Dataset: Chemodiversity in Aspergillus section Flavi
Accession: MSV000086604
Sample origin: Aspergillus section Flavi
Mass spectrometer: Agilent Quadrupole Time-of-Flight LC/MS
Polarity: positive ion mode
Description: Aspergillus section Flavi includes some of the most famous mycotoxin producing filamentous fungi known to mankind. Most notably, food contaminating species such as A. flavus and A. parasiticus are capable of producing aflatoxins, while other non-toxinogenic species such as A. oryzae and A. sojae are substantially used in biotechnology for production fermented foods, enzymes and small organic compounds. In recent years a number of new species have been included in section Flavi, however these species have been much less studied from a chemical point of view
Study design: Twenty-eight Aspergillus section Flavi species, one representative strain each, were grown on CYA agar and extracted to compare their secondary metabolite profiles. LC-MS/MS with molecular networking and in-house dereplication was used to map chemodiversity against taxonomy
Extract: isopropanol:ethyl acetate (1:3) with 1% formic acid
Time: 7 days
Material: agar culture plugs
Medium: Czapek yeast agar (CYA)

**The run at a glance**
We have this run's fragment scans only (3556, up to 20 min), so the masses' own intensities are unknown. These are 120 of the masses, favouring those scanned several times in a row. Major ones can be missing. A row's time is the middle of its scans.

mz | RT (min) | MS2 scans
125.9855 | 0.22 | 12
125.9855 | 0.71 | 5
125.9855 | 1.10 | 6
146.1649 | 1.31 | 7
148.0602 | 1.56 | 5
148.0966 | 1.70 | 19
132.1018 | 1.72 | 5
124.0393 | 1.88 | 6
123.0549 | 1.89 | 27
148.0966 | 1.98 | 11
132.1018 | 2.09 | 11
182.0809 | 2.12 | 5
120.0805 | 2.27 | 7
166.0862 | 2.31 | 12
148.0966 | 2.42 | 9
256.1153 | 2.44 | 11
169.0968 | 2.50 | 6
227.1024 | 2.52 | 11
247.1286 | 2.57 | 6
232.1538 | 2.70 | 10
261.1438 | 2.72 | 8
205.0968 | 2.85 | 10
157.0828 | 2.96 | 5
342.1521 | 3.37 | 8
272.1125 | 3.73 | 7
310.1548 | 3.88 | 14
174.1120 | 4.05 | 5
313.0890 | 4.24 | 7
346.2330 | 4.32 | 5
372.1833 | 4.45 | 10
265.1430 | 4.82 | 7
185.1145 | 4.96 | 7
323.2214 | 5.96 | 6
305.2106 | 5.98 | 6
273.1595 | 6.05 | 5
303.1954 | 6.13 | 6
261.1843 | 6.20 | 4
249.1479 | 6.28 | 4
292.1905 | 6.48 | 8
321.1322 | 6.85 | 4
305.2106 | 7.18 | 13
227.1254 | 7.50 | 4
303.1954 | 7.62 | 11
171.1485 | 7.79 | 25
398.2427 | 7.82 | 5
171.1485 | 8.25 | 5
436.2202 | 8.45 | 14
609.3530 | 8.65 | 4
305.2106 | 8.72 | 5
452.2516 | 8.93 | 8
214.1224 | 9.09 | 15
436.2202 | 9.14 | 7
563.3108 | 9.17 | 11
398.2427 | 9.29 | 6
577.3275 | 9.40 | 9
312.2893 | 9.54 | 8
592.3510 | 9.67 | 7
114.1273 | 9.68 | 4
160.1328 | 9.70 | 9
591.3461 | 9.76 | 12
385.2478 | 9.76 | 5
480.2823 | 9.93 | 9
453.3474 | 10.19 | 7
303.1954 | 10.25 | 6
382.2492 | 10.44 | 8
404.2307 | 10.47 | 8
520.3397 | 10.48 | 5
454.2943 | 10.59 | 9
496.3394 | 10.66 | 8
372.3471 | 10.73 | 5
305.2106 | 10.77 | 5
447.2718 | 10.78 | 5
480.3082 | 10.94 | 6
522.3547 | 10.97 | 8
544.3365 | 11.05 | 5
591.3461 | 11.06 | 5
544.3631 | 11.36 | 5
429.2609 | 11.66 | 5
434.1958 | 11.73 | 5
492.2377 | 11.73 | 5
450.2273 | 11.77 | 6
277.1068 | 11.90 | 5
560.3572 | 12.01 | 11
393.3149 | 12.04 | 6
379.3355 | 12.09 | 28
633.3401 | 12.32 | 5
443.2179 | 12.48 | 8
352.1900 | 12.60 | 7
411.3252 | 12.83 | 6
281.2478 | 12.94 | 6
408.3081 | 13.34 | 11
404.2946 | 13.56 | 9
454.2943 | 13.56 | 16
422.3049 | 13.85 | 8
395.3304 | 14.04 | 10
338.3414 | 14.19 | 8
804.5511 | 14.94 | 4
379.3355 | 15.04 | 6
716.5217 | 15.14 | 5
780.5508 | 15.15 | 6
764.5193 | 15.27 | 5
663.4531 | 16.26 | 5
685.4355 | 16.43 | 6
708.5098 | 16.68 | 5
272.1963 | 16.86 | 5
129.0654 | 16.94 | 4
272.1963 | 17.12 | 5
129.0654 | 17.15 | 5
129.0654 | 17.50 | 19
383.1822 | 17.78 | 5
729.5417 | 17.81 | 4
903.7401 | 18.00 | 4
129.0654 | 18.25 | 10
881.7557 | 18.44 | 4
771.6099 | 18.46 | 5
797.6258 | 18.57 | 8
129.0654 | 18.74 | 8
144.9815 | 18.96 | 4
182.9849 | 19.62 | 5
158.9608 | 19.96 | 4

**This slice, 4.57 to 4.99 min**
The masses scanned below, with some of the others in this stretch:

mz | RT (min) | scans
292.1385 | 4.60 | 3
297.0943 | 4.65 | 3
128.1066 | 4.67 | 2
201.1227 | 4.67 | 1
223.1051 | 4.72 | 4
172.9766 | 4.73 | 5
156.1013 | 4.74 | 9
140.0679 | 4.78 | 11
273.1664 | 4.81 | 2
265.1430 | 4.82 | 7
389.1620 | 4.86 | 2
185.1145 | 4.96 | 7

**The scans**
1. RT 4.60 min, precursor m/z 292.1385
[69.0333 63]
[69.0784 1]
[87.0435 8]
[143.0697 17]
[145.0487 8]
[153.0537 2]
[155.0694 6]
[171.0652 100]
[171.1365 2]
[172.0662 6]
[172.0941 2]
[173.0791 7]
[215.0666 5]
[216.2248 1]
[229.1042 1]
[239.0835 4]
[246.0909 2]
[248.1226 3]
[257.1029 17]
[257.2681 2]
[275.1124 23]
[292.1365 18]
Likely formula C12H18O7 ([M+NH4]+, ion C12H22NO7+). (p = 0.98).
Assigned peaks: 292.1365 C12H22NO7+ precursor; 275.1124 C12H19O7+ loss of NH3; 171.0652 C8H11O4+; 155.0694 C8H11O3+; 145.0487 C6H9O4+; 143.0697 C7H11O3+; 87.0435 C4H7O2+; 69.0333 C4H5O+

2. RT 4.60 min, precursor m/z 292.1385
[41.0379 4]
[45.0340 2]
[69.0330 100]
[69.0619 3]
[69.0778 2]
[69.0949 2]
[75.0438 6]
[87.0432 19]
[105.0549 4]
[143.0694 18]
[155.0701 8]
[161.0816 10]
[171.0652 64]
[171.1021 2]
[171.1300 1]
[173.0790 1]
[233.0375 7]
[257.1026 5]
Likely formula C12H18O7 ([M+NH4]+, ion C12H22NO7+). (p = 0.94).
Assigned peaks: 171.0652 C8H11O4+; 155.0701 C8H11O3+; 143.0694 C7H11O3+; 87.0432 C4H7O2+; 75.0438 C3H7O2+; 69.0330 C4H5O+; 41.0379 C3H5+

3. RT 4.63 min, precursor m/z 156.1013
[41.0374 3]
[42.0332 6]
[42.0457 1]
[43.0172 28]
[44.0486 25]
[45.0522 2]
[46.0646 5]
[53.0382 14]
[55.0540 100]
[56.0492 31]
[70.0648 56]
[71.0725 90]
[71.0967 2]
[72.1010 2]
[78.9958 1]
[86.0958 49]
Ion formula C8H14NO2+; adduct and structure open. (p = 0.96).
Assigned peaks: 86.0958 C5H12N+ loss of C3H2O2; 70.0648 C4H8N+ loss of C4H6O2; 56.0492 C3H6N+; 55.0540 C4H7+; 53.0382 C4H5+; 46.0646 C2H8N+; 44.0486 C2H6N+; 43.0172 C2H3O+; 42.0332 C2H4N+

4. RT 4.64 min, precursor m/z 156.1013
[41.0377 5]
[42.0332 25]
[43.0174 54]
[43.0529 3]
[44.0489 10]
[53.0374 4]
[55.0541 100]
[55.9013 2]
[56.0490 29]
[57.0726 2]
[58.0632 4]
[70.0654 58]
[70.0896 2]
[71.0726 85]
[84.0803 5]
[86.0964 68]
Ion formula C8H14NO2+; adduct and structure open. (p = 0.96).
Assigned peaks: 86.0964 C5H12N+ loss of C3H2O2; 84.0803 C5H10N+ loss of C3H4O2; 70.0654 C4H8N+ loss of C4H6O2; 56.0490 C3H6N+; 55.0541 C4H7+; 44.0489 C2H6N+; 43.0174 C2H3O+; 42.0332 C2H4N+; 41.0377 C3H5+

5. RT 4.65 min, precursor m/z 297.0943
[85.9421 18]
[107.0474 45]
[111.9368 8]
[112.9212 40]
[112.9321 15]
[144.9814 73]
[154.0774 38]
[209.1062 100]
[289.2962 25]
Appears at about the same time as scan 1, and the two masses fit one molecule, C12H18O7, as [M+NH4]+ there and [M+Na]+ here. That would make the ion C12H18NaO7+.

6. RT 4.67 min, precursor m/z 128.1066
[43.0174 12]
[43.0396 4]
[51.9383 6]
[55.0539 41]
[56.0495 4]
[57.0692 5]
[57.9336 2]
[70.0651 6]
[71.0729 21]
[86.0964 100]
Ion formula C7H14NO+; adduct and structure open. (p = 0.97). Class: Carboxylic acids and derivatives.
Assigned peaks: 86.0964 C5H12N+ loss of C2H2O; 70.0651 C4H8N+ loss of C3H6O; 57.0692 C4H9+ loss of C3H5NO; 55.0539 C4H7+ loss of C3H7NO; 43.0174 C2H3O+ loss of C5H11N
Structure candidates for C7H15NO2 [M+H-H2O]+, most likely first: N-(2-hydroxy-2-methylpropyl)-N-methylacetamide, CC(=O)N(C)CC(C)(C)O (26%); not listed (74%)

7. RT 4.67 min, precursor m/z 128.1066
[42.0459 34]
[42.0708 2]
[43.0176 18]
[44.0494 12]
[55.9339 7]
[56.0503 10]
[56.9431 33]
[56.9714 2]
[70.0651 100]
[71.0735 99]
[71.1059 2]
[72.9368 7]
Ion formula C7H14NO+; adduct and structure open. (p = 0.94).
Assigned peaks: 70.0651 C4H8N+ loss of C3H6O; 44.0494 C2H6N+ loss of C5H8O; 43.0176 C2H3O+ loss of C5H11N

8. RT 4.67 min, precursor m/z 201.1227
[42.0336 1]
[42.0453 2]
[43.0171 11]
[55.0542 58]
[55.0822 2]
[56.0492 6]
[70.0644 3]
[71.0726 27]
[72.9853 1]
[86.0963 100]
Ion formula probably C9H17N2O3+. (p = 0.71).
Assigned peaks: 86.0963 C5H12N+; 56.0492 C3H6N+; 55.0542 C4H7+; 43.0171 C2H3O+

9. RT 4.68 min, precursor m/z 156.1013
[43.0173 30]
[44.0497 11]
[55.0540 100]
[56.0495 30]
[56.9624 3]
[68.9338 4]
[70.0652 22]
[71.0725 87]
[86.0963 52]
Ion formula C8H14NO2+; adduct and structure open. (p = 0.96).
Assigned peaks: 86.0963 C5H12N+ loss of C3H2O2; 70.0652 C4H8N+ loss of C4H6O2; 56.0495 C3H6N+; 55.0540 C4H7+; 44.0497 C2H6N+; 43.0173 C2H3O+

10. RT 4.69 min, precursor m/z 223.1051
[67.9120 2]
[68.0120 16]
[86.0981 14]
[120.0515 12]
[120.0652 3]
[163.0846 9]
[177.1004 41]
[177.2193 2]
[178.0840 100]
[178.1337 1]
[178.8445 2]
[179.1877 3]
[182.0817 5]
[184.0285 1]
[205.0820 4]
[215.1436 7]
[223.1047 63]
Ion formula probably C9H16N2NaO3+. (p = 0.67).
Assigned peaks: 223.1047 C9H16N2NaO3+ precursor; 178.0840 C8H13NNaO2+ loss of CH3NO; 177.1004 C8H14N2NaO+ loss of CH2O2; 163.0846 C7H12N2NaO+ loss of C2H4O2; 68.0120 C3H2NO+

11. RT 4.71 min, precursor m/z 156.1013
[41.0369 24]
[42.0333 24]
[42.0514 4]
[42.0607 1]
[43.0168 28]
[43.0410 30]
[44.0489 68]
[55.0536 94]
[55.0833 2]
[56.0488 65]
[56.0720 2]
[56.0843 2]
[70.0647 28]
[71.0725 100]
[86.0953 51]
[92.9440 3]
Ion formula C8H14NO2+; adduct and structure open. (p = 0.96).
Assigned peaks: 86.0953 C5H12N+ loss of C3H2O2; 70.0647 C4H8N+ loss of C4H6O2; 56.0488 C3H6N+; 55.0536 C4H7+; 44.0489 C2H6N+; 43.0168 C2H3O+; 42.0333 C2H4N+

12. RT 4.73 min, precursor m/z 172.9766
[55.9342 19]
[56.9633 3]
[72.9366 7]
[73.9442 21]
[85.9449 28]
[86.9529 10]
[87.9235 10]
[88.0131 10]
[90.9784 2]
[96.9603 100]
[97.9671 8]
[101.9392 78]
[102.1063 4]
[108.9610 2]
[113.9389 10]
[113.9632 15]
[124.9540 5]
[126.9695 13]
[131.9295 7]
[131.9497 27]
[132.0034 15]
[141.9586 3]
Likely inorganic or metal-containing ion. (p = 0.80)

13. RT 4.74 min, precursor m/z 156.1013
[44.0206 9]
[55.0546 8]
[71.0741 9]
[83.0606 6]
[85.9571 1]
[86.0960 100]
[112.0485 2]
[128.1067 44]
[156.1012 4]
Ion formula C8H14NO2+; adduct and structure open. (p = 0.99).
Assigned peaks: 156.1012 C8H14NO2+ precursor; 128.1067 C7H14NO+ loss of CO; 86.0960 C5H12N+ loss of C3H2O2; 55.0546 C4H7+
Structure candidates, most likely first: N-acetyl-l-leucine, CC(=O)NC(CC(C)C)C(=O)O as [M+H-H2O]+ (28%); N-Acetyl-allo-isoleucine, CCC(C)C(NC(C)=O)C(=O)O as [M+H-H2O]+ (8%); 2-methyl-4-(2-methylpropyl)-4H-1,3-oxazol-5-one, CC1=NC(CC(C)C)C(=O)O1 as [M+H]+ (5%); 4-[(2S)-butan-2-yl]-2-methyl-4H-1,3-oxazol-5-one, CCC(C)C1N=C(C)OC1=O as [M+H]+ (5%); 4-butyl-2-methyl-4H-1,3-oxazol-5-one, CCCCC1N=C(C)OC1=O as [M+H]+ (4%); not listed (50%)

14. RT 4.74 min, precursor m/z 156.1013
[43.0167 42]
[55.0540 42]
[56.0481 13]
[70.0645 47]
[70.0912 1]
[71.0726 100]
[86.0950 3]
Ion formula C8H14NO2+; adduct and structure open. (p = 0.96).
Assigned peaks: 70.0645 C4H8N+ loss of C4H6O2; 55.0540 C4H7+

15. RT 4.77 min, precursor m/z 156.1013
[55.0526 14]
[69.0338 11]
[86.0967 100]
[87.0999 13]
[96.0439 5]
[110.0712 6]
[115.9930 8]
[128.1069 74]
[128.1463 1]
Ion formula C8H14NO2+; adduct and structure open. (p = 1.00).
Assigned peaks: 128.1069 C7H14NO+ loss of CO; 96.0439 C5H6NO+ loss of C3H8O; 86.0967 C5H12N+ loss of C3H2O2; 69.0338 C4H5O+ loss of C4H9NO
Structure candidates for C8H13NO2 [M+H]+, most likely first: 4-butyl-2-methyl-4H-1,3-oxazol-5-one, CCCCC1N=C(C)OC1=O (6%); 2-methyl-4-(2-methylpropyl)-4H-1,3-oxazol-5-one, CC1=NC(CC(C)C)C(=O)O1 (4%); not listed (90%)

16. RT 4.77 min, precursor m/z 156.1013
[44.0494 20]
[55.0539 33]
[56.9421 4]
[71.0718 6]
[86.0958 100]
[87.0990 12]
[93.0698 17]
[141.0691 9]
Likely formula C8H13NO2 ([M+H]+, ion C8H14NO2+). (p = 0.95).
Assigned peaks: 93.0698 C7H9+ loss of CH5NO2; 86.0958 C5H12N+ loss of C3H2O2; 55.0539 C4H7+; 44.0494 C2H6N+

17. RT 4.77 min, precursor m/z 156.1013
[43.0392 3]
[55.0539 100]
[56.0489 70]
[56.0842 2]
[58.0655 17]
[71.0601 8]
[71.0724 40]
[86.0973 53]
Ion formula C8H14NO2+; adduct and structure open. (p = 0.95).
Assigned peaks: 58.0655 C3H8N+ loss of C5H6O2; 56.0489 C3H6N+; 55.0539 C4H7+
Structure candidates for C8H15NO3 [M+H-H2O]+, most likely first: 2-[acetyl(methyl)amino]-3-methylbutanoic acid, CC(=O)N(C)C(C(=O)O)C(C)C (19%); not listed (81%)

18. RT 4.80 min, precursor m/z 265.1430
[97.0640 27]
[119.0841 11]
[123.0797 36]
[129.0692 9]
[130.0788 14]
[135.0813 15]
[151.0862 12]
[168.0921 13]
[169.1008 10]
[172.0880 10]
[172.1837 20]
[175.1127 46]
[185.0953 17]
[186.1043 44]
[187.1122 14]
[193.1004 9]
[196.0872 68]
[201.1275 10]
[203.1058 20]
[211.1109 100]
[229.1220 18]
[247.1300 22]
Ion formula C15H21O4+; adduct and structure open. (p = 0.99).
Assigned peaks: 229.1220 C15H17O2+ loss of 2 H2O; 211.1109 C15H15O+ loss of 3 H2O; 203.1058 C13H15O2+ loss of C2H6O2; 201.1275 C14H17O+ loss of CH2O2 + H2O; 196.0872 C14H12O+•; 193.1004 C15H13+; 187.1122 C13H15O+ loss of C2H6O3; 186.1043 C13H14O+•; 185.0953 C13H13O+; 169.1008 C13H13+; 168.0921 C13H12+•; 129.0692 C10H9+; 123.0797 C8H11O+; 97.0640 C6H9O+

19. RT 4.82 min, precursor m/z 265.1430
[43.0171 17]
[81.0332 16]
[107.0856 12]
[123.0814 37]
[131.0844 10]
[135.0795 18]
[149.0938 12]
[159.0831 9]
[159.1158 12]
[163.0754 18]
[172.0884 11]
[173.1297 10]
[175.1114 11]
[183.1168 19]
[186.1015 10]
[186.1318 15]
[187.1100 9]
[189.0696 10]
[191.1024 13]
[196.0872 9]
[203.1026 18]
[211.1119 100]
Likely formula C15H20O4 ([M+H]+, ion C15H21O4+). (p = 0.90). Class: Prenol lipids.
Assigned peaks: 211.1119 C15H15O+ loss of 3 H2O; 183.1168 C14H15+; 175.1114 C12H15O+ loss of C3H6O3; 172.0884 C12H12O+•; 163.0754 C10H11O2+; 159.1158 C12H15+; 135.0795 C9H11O+; 131.0844 C10H11+; 107.0856 C8H11+; 81.0332 C5H5O+; 43.0171 C2H3O+
Structure candidates for C15H20O4 [M+H]+, most likely first: Illudin S, CC1=C2C(=CC(C)(CO)C2O)C(=O)C(C)(O)C12CC2 (36%); C=C1C(=O)OC2C1CC1C(C)(C=O)CCC1(C)C2O (11%); C=C1C(=O)OC2CC(C)C3=C(CC12)C(C)(O)CC3O (3%); not listed (50%)

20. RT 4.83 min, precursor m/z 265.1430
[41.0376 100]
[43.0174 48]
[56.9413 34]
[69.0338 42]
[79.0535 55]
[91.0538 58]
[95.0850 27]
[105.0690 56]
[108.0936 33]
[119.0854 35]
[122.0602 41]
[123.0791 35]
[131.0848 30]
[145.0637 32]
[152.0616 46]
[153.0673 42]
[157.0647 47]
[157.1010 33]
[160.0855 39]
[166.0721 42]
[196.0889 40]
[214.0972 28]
Ion formula C15H21O4+; adduct and structure open. (p = 1.00).
Assigned peaks: 157.1010 C12H13+; 152.0616 C12H8+•; 145.0637 C10H9O+; 131.0848 C10H11+; 119.0854 C9H11+; 105.0690 C8H9+; 95.0850 C7H11+; 91.0538 C7H7+; 79.0535 C6H7+; 69.0338 C4H5O+; 43.0174 C2H3O+; 41.0376 C3H5+

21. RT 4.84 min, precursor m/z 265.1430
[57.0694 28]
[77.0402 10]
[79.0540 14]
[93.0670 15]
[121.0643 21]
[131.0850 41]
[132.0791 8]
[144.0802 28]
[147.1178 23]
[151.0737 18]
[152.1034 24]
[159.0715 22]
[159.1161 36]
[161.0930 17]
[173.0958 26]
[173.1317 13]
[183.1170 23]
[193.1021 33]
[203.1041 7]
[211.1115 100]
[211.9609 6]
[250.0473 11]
Ion formula C15H21O4+; adduct and structure open. (p = 1.00).
Assigned peaks: 211.1115 C15H15O+ loss of 3 H2O; 183.1170 C14H15+; 173.1317 C13H17+ loss of C2H4O4; 173.0958 C12H13O+ loss of C3H8O3; 159.1161 C12H15+; 131.0850 C10H11+; 121.0643 C8H9O+; 79.0540 C6H7+; 57.0694 C4H9+
Structure candidates for C15H20O4 [M+H]+, most likely first: Illudin S, CC1=C2C(=CC(C)(CO)C2O)C(=O)C(C)(O)C12CC2 (22%); Peruvin, C=C1C(=O)OC2CC(C)C3(O)CCC(=O)C3(C)CC12 (12%); C=C1C(=O)OC2CC(C)(O)C3=CCC(C)(O)C3CC12 (8%); not listed (58%)

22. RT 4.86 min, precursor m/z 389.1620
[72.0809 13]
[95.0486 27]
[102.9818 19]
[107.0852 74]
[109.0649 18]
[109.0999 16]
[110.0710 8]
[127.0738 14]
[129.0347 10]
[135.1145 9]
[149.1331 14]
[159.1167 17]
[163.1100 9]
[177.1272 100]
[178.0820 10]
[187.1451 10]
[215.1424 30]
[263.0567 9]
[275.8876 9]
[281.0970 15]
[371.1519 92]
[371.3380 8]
Ion formula probably C21H26ClN2O3+. (p = 0.57).
Assigned peaks: 371.1519 C21H24ClN2O2+ loss of H2O; 263.0567 C13H12ClN2O2+; 215.1424 C15H19O+; 177.1272 C12H17O+; 159.1167 C12H15+; 109.0999 C8H13+; 109.0649 C7H9O+; 107.0852 C8H11+; 95.0486 C6H7O+; 72.0809 C4H10N+

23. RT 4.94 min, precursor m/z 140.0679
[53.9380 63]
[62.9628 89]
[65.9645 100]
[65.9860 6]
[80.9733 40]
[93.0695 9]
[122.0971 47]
Ion formula probably C5H11NNaO2+. A better scan would help confirm this. Much of the strong signal is not assigned to this ion.

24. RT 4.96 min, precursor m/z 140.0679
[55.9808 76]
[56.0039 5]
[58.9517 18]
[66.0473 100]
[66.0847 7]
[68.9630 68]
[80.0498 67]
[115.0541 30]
Ion formula probably C5H11NNaO2+. A better scan would help confirm this. Much of the strong signal is not assigned to this ion.

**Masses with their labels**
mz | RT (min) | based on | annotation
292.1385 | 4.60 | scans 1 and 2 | probably C12H18O7 [M+NH4]+
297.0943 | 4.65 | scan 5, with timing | probably [M+Na]+ of the molecule that gives 292.1385 (C12H18O7)
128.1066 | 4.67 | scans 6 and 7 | C7H14NO+
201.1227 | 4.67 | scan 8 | tentatively C9H17N2O3+
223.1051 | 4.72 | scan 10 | tentatively C9H16N2NaO3+
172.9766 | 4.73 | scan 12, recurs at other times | probably an inorganic or metal-containing ion (perhaps background, or a peak's tail)
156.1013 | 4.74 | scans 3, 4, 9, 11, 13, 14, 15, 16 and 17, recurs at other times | probably C8H13NO2 [M+H]+ (perhaps background, or a peak's tail)
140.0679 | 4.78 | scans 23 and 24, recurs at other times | tentatively C5H11NNaO2+ (the spectrum may be mixed) (perhaps background, or a peak's tail)
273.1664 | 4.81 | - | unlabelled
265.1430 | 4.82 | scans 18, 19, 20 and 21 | probably C15H20O4 [M+H]+
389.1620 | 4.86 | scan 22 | tentatively C21H26ClN2O3+
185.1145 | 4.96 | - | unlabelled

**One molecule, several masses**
- At 4.60 min, 2 masses probably come from one molecule, C12H18O7: 292.1385 [M+NH4]+ and 297.0943 [M+Na]+.